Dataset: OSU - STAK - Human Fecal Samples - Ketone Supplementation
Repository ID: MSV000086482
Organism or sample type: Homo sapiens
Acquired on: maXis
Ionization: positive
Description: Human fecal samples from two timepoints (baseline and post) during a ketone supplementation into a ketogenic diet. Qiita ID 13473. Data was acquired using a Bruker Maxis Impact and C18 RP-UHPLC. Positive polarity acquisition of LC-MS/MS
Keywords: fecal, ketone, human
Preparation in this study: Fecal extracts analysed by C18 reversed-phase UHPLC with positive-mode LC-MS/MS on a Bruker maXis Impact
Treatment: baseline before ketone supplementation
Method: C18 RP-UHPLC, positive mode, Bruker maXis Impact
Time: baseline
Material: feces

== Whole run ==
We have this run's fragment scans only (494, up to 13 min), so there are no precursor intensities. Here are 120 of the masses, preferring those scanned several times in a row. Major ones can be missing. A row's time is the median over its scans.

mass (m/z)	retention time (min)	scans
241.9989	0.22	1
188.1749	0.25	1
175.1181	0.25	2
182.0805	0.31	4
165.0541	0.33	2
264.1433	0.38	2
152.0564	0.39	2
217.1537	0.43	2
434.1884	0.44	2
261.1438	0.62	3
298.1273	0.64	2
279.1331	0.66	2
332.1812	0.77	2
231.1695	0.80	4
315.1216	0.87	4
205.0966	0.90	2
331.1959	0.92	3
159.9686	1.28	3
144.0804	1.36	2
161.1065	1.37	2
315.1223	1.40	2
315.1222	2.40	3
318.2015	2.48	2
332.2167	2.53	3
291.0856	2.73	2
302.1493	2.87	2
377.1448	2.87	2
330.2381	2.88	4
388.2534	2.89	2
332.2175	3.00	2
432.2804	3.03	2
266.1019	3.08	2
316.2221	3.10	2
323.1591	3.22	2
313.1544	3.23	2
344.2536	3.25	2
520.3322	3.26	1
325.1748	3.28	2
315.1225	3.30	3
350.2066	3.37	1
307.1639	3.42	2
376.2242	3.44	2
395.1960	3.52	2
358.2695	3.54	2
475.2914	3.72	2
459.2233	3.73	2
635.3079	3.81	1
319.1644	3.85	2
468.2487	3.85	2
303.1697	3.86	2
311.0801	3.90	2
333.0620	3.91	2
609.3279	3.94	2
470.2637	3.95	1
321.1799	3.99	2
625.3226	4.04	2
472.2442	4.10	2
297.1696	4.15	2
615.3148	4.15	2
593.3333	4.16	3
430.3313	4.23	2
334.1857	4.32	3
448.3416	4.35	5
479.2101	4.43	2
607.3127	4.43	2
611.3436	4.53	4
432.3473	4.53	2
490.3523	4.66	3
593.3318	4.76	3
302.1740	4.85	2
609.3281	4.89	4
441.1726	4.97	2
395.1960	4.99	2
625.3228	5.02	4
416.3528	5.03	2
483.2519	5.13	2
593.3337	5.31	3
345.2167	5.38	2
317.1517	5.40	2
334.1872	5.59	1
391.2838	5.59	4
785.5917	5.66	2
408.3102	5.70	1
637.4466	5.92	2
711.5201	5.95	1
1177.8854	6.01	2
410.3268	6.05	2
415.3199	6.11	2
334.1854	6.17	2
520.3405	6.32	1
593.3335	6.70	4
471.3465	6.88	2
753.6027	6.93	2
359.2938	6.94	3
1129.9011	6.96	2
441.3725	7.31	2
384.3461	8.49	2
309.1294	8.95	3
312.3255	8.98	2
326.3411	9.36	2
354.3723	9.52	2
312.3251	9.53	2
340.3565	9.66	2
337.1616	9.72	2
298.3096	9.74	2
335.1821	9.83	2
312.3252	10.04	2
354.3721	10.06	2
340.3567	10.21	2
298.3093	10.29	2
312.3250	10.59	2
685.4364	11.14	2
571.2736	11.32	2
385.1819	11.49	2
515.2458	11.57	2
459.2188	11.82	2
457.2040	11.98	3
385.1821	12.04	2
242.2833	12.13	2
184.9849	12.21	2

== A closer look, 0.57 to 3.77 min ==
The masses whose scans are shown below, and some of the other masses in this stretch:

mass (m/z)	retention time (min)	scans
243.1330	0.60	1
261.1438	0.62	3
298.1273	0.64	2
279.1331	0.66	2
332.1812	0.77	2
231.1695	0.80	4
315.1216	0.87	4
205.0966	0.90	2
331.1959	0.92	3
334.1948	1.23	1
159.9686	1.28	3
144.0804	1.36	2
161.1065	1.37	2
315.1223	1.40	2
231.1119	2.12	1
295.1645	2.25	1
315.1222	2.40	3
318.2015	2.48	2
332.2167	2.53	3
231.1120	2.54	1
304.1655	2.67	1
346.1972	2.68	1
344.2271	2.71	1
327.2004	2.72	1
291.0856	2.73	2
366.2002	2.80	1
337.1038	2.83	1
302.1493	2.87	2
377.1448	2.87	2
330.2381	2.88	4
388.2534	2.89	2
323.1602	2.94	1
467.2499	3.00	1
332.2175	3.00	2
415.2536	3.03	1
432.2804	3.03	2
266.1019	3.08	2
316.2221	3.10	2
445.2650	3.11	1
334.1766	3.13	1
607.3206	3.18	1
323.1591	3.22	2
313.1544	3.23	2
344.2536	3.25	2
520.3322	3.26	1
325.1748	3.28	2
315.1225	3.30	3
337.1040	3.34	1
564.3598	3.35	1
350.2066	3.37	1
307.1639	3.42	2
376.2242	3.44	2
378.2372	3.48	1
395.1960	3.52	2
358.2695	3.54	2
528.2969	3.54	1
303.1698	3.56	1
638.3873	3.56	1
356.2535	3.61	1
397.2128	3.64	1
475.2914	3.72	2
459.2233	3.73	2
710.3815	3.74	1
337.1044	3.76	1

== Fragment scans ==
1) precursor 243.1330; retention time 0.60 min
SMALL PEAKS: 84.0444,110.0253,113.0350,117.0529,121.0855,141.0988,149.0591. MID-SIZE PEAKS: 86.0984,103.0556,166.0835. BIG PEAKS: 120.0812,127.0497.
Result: Composition C11H19N2O4+; not identified further. Estimated probability 0.99. Likely class: Carboxylic acids and derivatives.

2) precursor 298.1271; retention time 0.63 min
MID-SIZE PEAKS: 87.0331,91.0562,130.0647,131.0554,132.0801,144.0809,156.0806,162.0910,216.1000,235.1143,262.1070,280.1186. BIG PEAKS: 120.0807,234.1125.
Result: Likely formula C14H19NO6 ([M+H]+, ion C14H20NO6+). Estimated probability 0.98. Likely class: Carboxylic acids and derivatives.
Possible structures for C14H19NO6 [M+H]+ (probability):
- O=C(O)C(Cc1ccccc1)NCC1(O)OCC(O)C1O (28%)
- O=CC(NC(Cc1ccccc1)C(=O)O)C(O)C(O)CO (in silico) (5%)
- O=C(O)C(Cc1ccccc1)N=CC(O)C(O)C(O)CO (in silico) (3%)
- something else (64%)

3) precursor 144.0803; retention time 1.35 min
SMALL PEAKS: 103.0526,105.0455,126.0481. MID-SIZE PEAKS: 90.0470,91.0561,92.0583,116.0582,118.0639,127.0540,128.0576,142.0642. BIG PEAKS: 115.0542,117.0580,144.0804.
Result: Composition C10H10N+; not identified further. Another ion of the same compound would help confirm this. Estimated probability 0.98.

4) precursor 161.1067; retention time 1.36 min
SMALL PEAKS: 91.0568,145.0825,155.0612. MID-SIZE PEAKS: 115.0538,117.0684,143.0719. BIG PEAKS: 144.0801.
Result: Neutral losses: NH3 to 144.0801. [M+H]+ of C10H12N2, probably Tryptamine, NCCc1c[nH]c2ccccc12. Estimated probability 0.83. Likely class: Indoles and derivatives.
Possible structures for C10H12N2 [M+H]+ (probability):
- Tryptamine, NCCc1c[nH]c2ccccc12 (83%)
- something else (17%)

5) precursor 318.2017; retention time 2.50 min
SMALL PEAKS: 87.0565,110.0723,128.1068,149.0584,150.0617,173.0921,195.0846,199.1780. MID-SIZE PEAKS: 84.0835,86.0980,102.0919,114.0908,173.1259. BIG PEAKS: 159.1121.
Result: Likely formula C14H27N3O5 ([M+H]+, ion C14H28N3O5+). This scan alone may not settle the call. Estimated probability 0.92.
Possible structures for C14H27N3O5 [M+H]+ (probability):
- Ser-Val-Leu, CC(C)CC(NC(=O)C(NC(=O)C(N)CO)C(C)C)C(=O)O (7%)
- Ser-Val-Ile, CCC(C)C(NC(=O)C(NC(=O)C(N)CO)C(C)C)C(=O)O (5%)
- Ser-Leu-Val, CC(C)CC(NC(=O)C(N)CO)C(=O)NC(C(=O)O)C(C)C (3%)
- something else (85%)

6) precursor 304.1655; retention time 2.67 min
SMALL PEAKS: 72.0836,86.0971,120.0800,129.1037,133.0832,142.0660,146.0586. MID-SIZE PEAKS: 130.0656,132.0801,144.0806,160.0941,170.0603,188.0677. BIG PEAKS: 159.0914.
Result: Likely tryptophylvaline, CC(C)C(NC(=O)C(N)Cc1c[nH]c2ccccc12)C(=O)O or a close isomer (C16H21N3O3, [M+H]+). Estimated probability 0.71. Likely class: Carboxylic acids and derivatives.

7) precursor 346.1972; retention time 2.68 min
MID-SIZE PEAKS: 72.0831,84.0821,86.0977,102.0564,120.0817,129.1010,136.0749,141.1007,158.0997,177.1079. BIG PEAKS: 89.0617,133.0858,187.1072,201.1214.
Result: Composition C15H28N3O6+; not identified further. This scan alone may not settle the call.

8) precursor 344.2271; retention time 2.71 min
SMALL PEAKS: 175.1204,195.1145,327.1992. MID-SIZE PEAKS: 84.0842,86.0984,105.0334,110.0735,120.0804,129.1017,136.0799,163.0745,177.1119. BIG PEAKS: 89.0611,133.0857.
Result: Composition C14H34NO8+; not identified further. This scan alone may not settle the call.

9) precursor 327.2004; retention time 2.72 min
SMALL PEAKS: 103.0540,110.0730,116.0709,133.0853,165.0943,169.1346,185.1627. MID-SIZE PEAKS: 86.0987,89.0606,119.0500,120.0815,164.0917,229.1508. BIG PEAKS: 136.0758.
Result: By mass alone: 164.0917 C6H14NO4+, 133.0853 C6H13O3+, 116.0709 C5H10NO2+, 103.0540 C8H7+.

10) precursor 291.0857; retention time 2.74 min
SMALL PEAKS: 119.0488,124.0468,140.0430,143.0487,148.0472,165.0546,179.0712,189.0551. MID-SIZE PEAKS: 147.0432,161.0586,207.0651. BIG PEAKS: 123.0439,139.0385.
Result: Putatively epicatechin (C15H14O6, [M+H]+): Oc1cc(O)c2c(c1)OC(c1ccc(O)c(O)c1)C(O)C2 Could also be 3`,4,4`,5,7-Pentahydroxyflavan (Oc1cc(O)c2c(c1)OC(c1ccc(O)c(O)c1)CC2O). Belongs to Phenylpropanoids and polyketides / Flavonoids.

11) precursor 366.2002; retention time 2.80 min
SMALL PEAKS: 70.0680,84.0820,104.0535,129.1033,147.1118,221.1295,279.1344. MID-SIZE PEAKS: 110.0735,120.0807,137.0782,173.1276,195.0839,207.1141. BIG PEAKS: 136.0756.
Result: Likely formula C18H27N3O5 ([M+H]+, ion C18H28N3O5+). This scan alone may not settle the call. Estimated probability 0.73.
Possible structures for C18H27N3O5 [M+H]+ (probability):
- Tyr-Ala-Leu, CC(C)CC(NC(=O)C(C)NC(=O)C(N)Cc1ccc(O)cc1)C(=O)O (20%)
- Ala-Tyr-Leu, CC(C)CC(NC(=O)C(Cc1ccc(O)cc1)NC(=O)C(C)N)C(=O)O (9%)
- Tyr-Ala-Ile, CCC(C)C(NC(=O)C(C)NC(=O)C(N)Cc1ccc(O)cc1)C(=O)O (8%)
- Ala-Tyr-Ile, CCC(C)C(NC(=O)C(Cc1ccc(O)cc1)NC(=O)C(C)N)C(=O)O (7%)
- Ile-Tyr-Ala, CCC(C)C(N)C(=O)NC(Cc1ccc(O)cc1)C(=O)NC(C)C(=O)O (4%)
- something else (52%)

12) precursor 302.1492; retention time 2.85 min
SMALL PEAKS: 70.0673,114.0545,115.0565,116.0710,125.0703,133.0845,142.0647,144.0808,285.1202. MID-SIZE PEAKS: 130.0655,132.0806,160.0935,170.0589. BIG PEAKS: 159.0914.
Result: [M+H]+ of C16H19N3O3. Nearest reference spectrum trp-pro, NC(Cc1c[nH]c2ccccc12)C(=O)N1CCCC1C(=O)O; the fit is partial, so an isomer is as likely. Class: Organic acids and derivatives > Carboxylic acids and derivatives.

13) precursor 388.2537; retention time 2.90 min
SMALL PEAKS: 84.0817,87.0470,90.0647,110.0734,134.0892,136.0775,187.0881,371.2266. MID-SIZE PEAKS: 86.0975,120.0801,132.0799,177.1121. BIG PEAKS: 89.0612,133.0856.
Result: Composition C16H38NO9+; not identified further. This scan alone may not settle the call.

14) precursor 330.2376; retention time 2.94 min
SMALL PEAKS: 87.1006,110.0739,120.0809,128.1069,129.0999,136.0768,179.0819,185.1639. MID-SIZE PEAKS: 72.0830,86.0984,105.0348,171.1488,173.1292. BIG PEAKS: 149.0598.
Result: Likely formula C16H31N3O4 ([M+H]+, ion C16H32N3O4+). This scan alone may not settle the call. Estimated probability 0.93.
Possible structures for C16H31N3O4 [M+H]+ (probability):
- Leu-Val-Val, CC(C)CC(N)C(=O)NC(C(=O)NC(C(=O)O)C(C)C)C(C)C (7%)
- Ile-Val-Val, CCC(C)C(N)C(=O)NC(C(=O)NC(C(=O)O)C(C)C)C(C)C (4%)
- Val-Leu-Val, CC(C)CC(NC(=O)C(N)C(C)C)C(=O)NC(C(=O)O)C(C)C (4%)
- something else (85%)

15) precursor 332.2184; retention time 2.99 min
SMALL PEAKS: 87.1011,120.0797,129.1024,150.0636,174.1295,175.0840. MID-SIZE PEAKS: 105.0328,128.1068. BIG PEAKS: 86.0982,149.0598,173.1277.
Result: Likely formula C15H29N3O5 ([M+H]+, ion C15H30N3O5+). This scan alone may not settle the call. Estimated probability 0.84.
Possible structures for C15H29N3O5 [M+H]+ (probability):
- Ser-Ile-Ile, CCC(C)C(NC(=O)C(NC(=O)C(N)CO)C(C)CC)C(=O)O (5%)
- Ser-Ile-Leu, CCC(C)C(NC(=O)C(N)CO)C(=O)NC(CC(C)C)C(=O)O (3%)
- Ser-Leu-Leu, CC(C)CC(NC(=O)C(CC(C)C)NC(=O)C(N)CO)C(=O)O (3%)
- something else (89%)

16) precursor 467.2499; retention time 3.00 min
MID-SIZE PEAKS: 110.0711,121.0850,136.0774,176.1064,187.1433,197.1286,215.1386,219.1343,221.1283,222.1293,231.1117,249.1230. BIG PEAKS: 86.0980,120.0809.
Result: Likely formula C22H34N4O7 ([M+H]+, ion C22H35N4O7+). Estimated probability 0.97. Likely class: Polypeptides.
Possible structures for C22H34N4O7 [M+H]+ (probability):
- CC(C)CC(NC(=O)C(NC(=O)C(N)Cc1ccccc1)C(C)O)C(=O)NC(CO)C(=O)O (in silico) (16%)
- CCC(C)C(NC(=O)C(NC(=O)C(N)Cc1ccccc1)C(C)O)C(=O)NC(CO)C(=O)O (in silico) (7%)
- something else (77%)

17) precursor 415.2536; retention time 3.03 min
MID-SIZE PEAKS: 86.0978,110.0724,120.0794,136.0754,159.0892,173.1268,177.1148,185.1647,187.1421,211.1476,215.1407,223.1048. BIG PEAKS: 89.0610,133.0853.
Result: By mass alone: 136.0754 C8H10NO+, 133.0853 C6H13O3+. Often a marker: 136.0754 (tyrosine immonium), 133.0853 (polyethylene glycol unit); isomers are possible.

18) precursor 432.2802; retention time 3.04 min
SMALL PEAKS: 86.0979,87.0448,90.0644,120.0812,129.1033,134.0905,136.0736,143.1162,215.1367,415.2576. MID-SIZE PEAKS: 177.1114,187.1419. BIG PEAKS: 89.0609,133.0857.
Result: Tentative composition C18H42NO10+. Another ion of the same compound would help confirm this. Estimated probability 0.84.

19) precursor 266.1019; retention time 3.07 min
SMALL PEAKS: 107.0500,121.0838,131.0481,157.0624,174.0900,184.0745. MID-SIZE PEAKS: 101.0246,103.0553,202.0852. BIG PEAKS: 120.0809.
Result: Neutral losses: CH2O2 + H2O to 202.0852. [M+H]+ of C13H15NO5; best candidate, uncertain: N-succinyl-phenylalanine, O=C(O)CCC(=O)NC(Cc1ccccc1)C(=O)O. Estimated probability 0.70. Likely class: Carboxylic acids and derivatives. This scan alone may not settle the call.
Possible structures for C13H15NO5 [M+H]+ (probability):
- N-succinyl-phenylalanine, O=C(O)CCC(=O)NC(Cc1ccccc1)C(=O)O (70%)
- something else (30%)

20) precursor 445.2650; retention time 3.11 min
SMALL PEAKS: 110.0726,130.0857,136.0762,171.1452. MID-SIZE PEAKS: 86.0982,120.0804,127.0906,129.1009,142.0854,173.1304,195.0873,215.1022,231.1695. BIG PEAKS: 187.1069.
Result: Likely formula C20H36N4O7 ([M+H]+, ion C20H37N4O7+). Estimated probability 0.94. Likely class: Polypeptides.
Possible structures for C20H36N4O7 [M+H]+ (probability):
- CC(C)CC(NC(=O)C(NC(=O)C(N)CC(=O)O)C(C)C)C(=O)NC(C(=O)O)C(C)C (in silico) (16%)
- CCC(C)C(NC(=O)C(NC(=O)C(N)CC(=O)O)C(C)C)C(=O)NC(C(=O)O)C(C)C (in silico) (5%)
- something else (79%)

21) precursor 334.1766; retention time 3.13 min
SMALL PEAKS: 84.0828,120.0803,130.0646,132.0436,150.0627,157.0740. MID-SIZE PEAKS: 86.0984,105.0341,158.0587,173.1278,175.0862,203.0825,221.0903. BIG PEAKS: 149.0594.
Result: By mass alone: 173.1278 C8H17N2O2+, 130.0646 C9H8N+, 120.0803 C8H10N+.

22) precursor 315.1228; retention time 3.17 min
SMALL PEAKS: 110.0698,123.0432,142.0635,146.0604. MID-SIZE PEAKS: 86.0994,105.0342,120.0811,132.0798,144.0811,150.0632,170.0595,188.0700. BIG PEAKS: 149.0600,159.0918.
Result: By mass alone: 159.0918 C10H11N2+, 120.0811 C8H10N+. Often a marker: 159.0918 (tryptophan immonium); isomers are possible.

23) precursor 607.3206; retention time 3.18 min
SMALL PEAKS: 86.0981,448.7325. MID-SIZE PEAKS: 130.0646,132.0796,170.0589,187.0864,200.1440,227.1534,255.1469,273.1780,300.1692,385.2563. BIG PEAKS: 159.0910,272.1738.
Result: By mass alone: 159.0910 C10H11N2+, 130.0646 C9H8N+. Often a marker: 159.0910 (tryptophan immonium), 130.0646 (indole methylene); isomers are possible.

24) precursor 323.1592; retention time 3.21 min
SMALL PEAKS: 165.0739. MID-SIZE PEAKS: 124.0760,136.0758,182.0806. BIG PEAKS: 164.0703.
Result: Tentative composition C16H23N2O5+. Estimated probability 0.51.

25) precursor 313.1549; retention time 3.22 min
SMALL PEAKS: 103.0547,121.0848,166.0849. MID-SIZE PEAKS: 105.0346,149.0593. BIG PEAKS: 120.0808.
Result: Tentatively Phe-Phe, NC(Cc1ccccc1)C(=O)NC(Cc1ccccc1)C(=O)O or a related isomer (C18H20N2O3, [M+H]+). Estimated probability 0.64. Likely class: Carboxylic acids and derivatives.

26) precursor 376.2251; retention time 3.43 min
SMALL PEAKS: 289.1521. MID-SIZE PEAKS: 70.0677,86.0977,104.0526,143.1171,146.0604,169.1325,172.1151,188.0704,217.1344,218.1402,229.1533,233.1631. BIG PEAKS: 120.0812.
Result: No annotation.

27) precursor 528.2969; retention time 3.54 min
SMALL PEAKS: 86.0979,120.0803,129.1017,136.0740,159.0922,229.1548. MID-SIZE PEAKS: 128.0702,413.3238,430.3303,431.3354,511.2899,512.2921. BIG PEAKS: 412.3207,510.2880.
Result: Likely formula C27H45NO7S ([M+H]+, ion C27H46NO7S+). Estimated probability 0.93. Likely class: Steroids and steroid derivatives.

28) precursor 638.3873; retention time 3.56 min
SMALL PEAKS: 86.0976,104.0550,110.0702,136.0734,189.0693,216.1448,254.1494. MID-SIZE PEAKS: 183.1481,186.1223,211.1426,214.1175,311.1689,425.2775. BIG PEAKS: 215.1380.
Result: Likely formula C30H51N7O8 ([M+H]+, ion C30H52N7O8+). Estimated probability 0.88. Likely class: Polypeptides.

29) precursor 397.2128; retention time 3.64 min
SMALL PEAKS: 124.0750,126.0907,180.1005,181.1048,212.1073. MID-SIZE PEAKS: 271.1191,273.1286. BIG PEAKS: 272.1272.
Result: Composition C23H29N2O4+; not identified further. Estimated probability 0.97.

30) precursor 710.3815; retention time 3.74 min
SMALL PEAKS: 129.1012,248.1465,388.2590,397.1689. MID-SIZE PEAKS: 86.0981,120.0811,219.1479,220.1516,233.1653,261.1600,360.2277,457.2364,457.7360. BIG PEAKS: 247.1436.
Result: Formula C40H48FN7O4 ([M+H]+), rings plus double bonds: 20. No structure assigned.

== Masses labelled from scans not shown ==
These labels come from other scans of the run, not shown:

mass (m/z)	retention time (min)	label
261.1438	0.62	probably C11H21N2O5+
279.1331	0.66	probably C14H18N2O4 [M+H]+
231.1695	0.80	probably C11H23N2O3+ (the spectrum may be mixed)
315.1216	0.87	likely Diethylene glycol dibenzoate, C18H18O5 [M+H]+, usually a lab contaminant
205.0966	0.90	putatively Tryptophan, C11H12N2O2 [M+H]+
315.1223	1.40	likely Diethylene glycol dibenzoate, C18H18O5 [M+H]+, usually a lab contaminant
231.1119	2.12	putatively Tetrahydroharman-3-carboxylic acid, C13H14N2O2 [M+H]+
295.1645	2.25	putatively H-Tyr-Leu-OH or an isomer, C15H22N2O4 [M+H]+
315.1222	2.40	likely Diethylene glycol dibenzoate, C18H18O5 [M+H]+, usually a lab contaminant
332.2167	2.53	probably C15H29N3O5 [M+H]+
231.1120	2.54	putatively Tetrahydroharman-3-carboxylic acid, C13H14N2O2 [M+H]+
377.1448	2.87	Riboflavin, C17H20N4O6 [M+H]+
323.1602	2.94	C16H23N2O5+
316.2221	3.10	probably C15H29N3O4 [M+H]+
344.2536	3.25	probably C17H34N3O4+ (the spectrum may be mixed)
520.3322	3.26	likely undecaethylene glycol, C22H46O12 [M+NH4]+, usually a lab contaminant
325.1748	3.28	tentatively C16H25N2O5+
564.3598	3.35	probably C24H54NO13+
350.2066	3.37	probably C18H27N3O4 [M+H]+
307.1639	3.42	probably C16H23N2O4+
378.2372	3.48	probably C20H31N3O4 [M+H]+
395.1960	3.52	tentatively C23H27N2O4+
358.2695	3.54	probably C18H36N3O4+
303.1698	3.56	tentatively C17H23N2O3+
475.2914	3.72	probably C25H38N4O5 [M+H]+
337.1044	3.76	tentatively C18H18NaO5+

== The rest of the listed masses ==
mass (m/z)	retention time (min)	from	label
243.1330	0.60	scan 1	C11H19N2O4+
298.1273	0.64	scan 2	probably C14H19NO6 [M+H]+
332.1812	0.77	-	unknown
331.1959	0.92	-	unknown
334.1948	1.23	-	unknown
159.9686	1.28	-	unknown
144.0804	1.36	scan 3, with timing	probably [M+H-NH3]+ of the molecule that gives 161.1065 (likely Tryptamine)
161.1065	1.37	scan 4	likely Tryptamine, C10H12N2 [M+H]+
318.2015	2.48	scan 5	probably C14H27N3O5 [M+H]+
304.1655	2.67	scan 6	likely tryptophylvaline or an isomer, C16H21N3O3 [M+H]+
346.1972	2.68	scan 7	probably C15H28N3O6+
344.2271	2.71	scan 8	probably C14H34NO8+
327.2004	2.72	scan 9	unknown
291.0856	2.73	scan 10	putatively epicatechin or an isomer, C15H14O6 [M+H]+
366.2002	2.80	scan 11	probably C18H27N3O5 [M+H]+
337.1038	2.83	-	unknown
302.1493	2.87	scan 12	tentatively trp-pro or an isomer, C16H19N3O3 [M+H]+
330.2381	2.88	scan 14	probably C16H31N3O4 [M+H]+
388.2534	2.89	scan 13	probably C16H38NO9+
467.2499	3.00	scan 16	probably C22H34N4O7 [M+H]+
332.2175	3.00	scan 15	probably C15H29N3O5 [M+H]+
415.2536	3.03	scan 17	unknown
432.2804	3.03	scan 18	tentatively C18H42NO10+
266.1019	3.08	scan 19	tentatively N-succinyl-phenylalanine, C13H15NO5 [M+H]+
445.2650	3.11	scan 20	probably C20H36N4O7 [M+H]+
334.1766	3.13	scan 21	unknown
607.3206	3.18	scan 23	unknown
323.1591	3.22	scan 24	tentatively C16H23N2O5+
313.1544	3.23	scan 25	tentatively Phe-Phe or an isomer, C18H20N2O3 [M+H]+
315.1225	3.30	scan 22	unknown
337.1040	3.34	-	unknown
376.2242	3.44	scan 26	unknown
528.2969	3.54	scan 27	probably C27H45NO7S [M+H]+
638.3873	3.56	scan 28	probably C30H51N7O8 [M+H]+
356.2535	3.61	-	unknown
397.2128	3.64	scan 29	C23H29N2O4+
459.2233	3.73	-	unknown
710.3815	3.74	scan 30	probably C40H48FN7O4 [M+H]+

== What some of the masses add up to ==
- At 1.37 min, 2 masses probably come from one molecule, likely Tryptamine (C10H12N2): 161.1065 [M+H]+ and 144.0804 [M+H-NH3]+.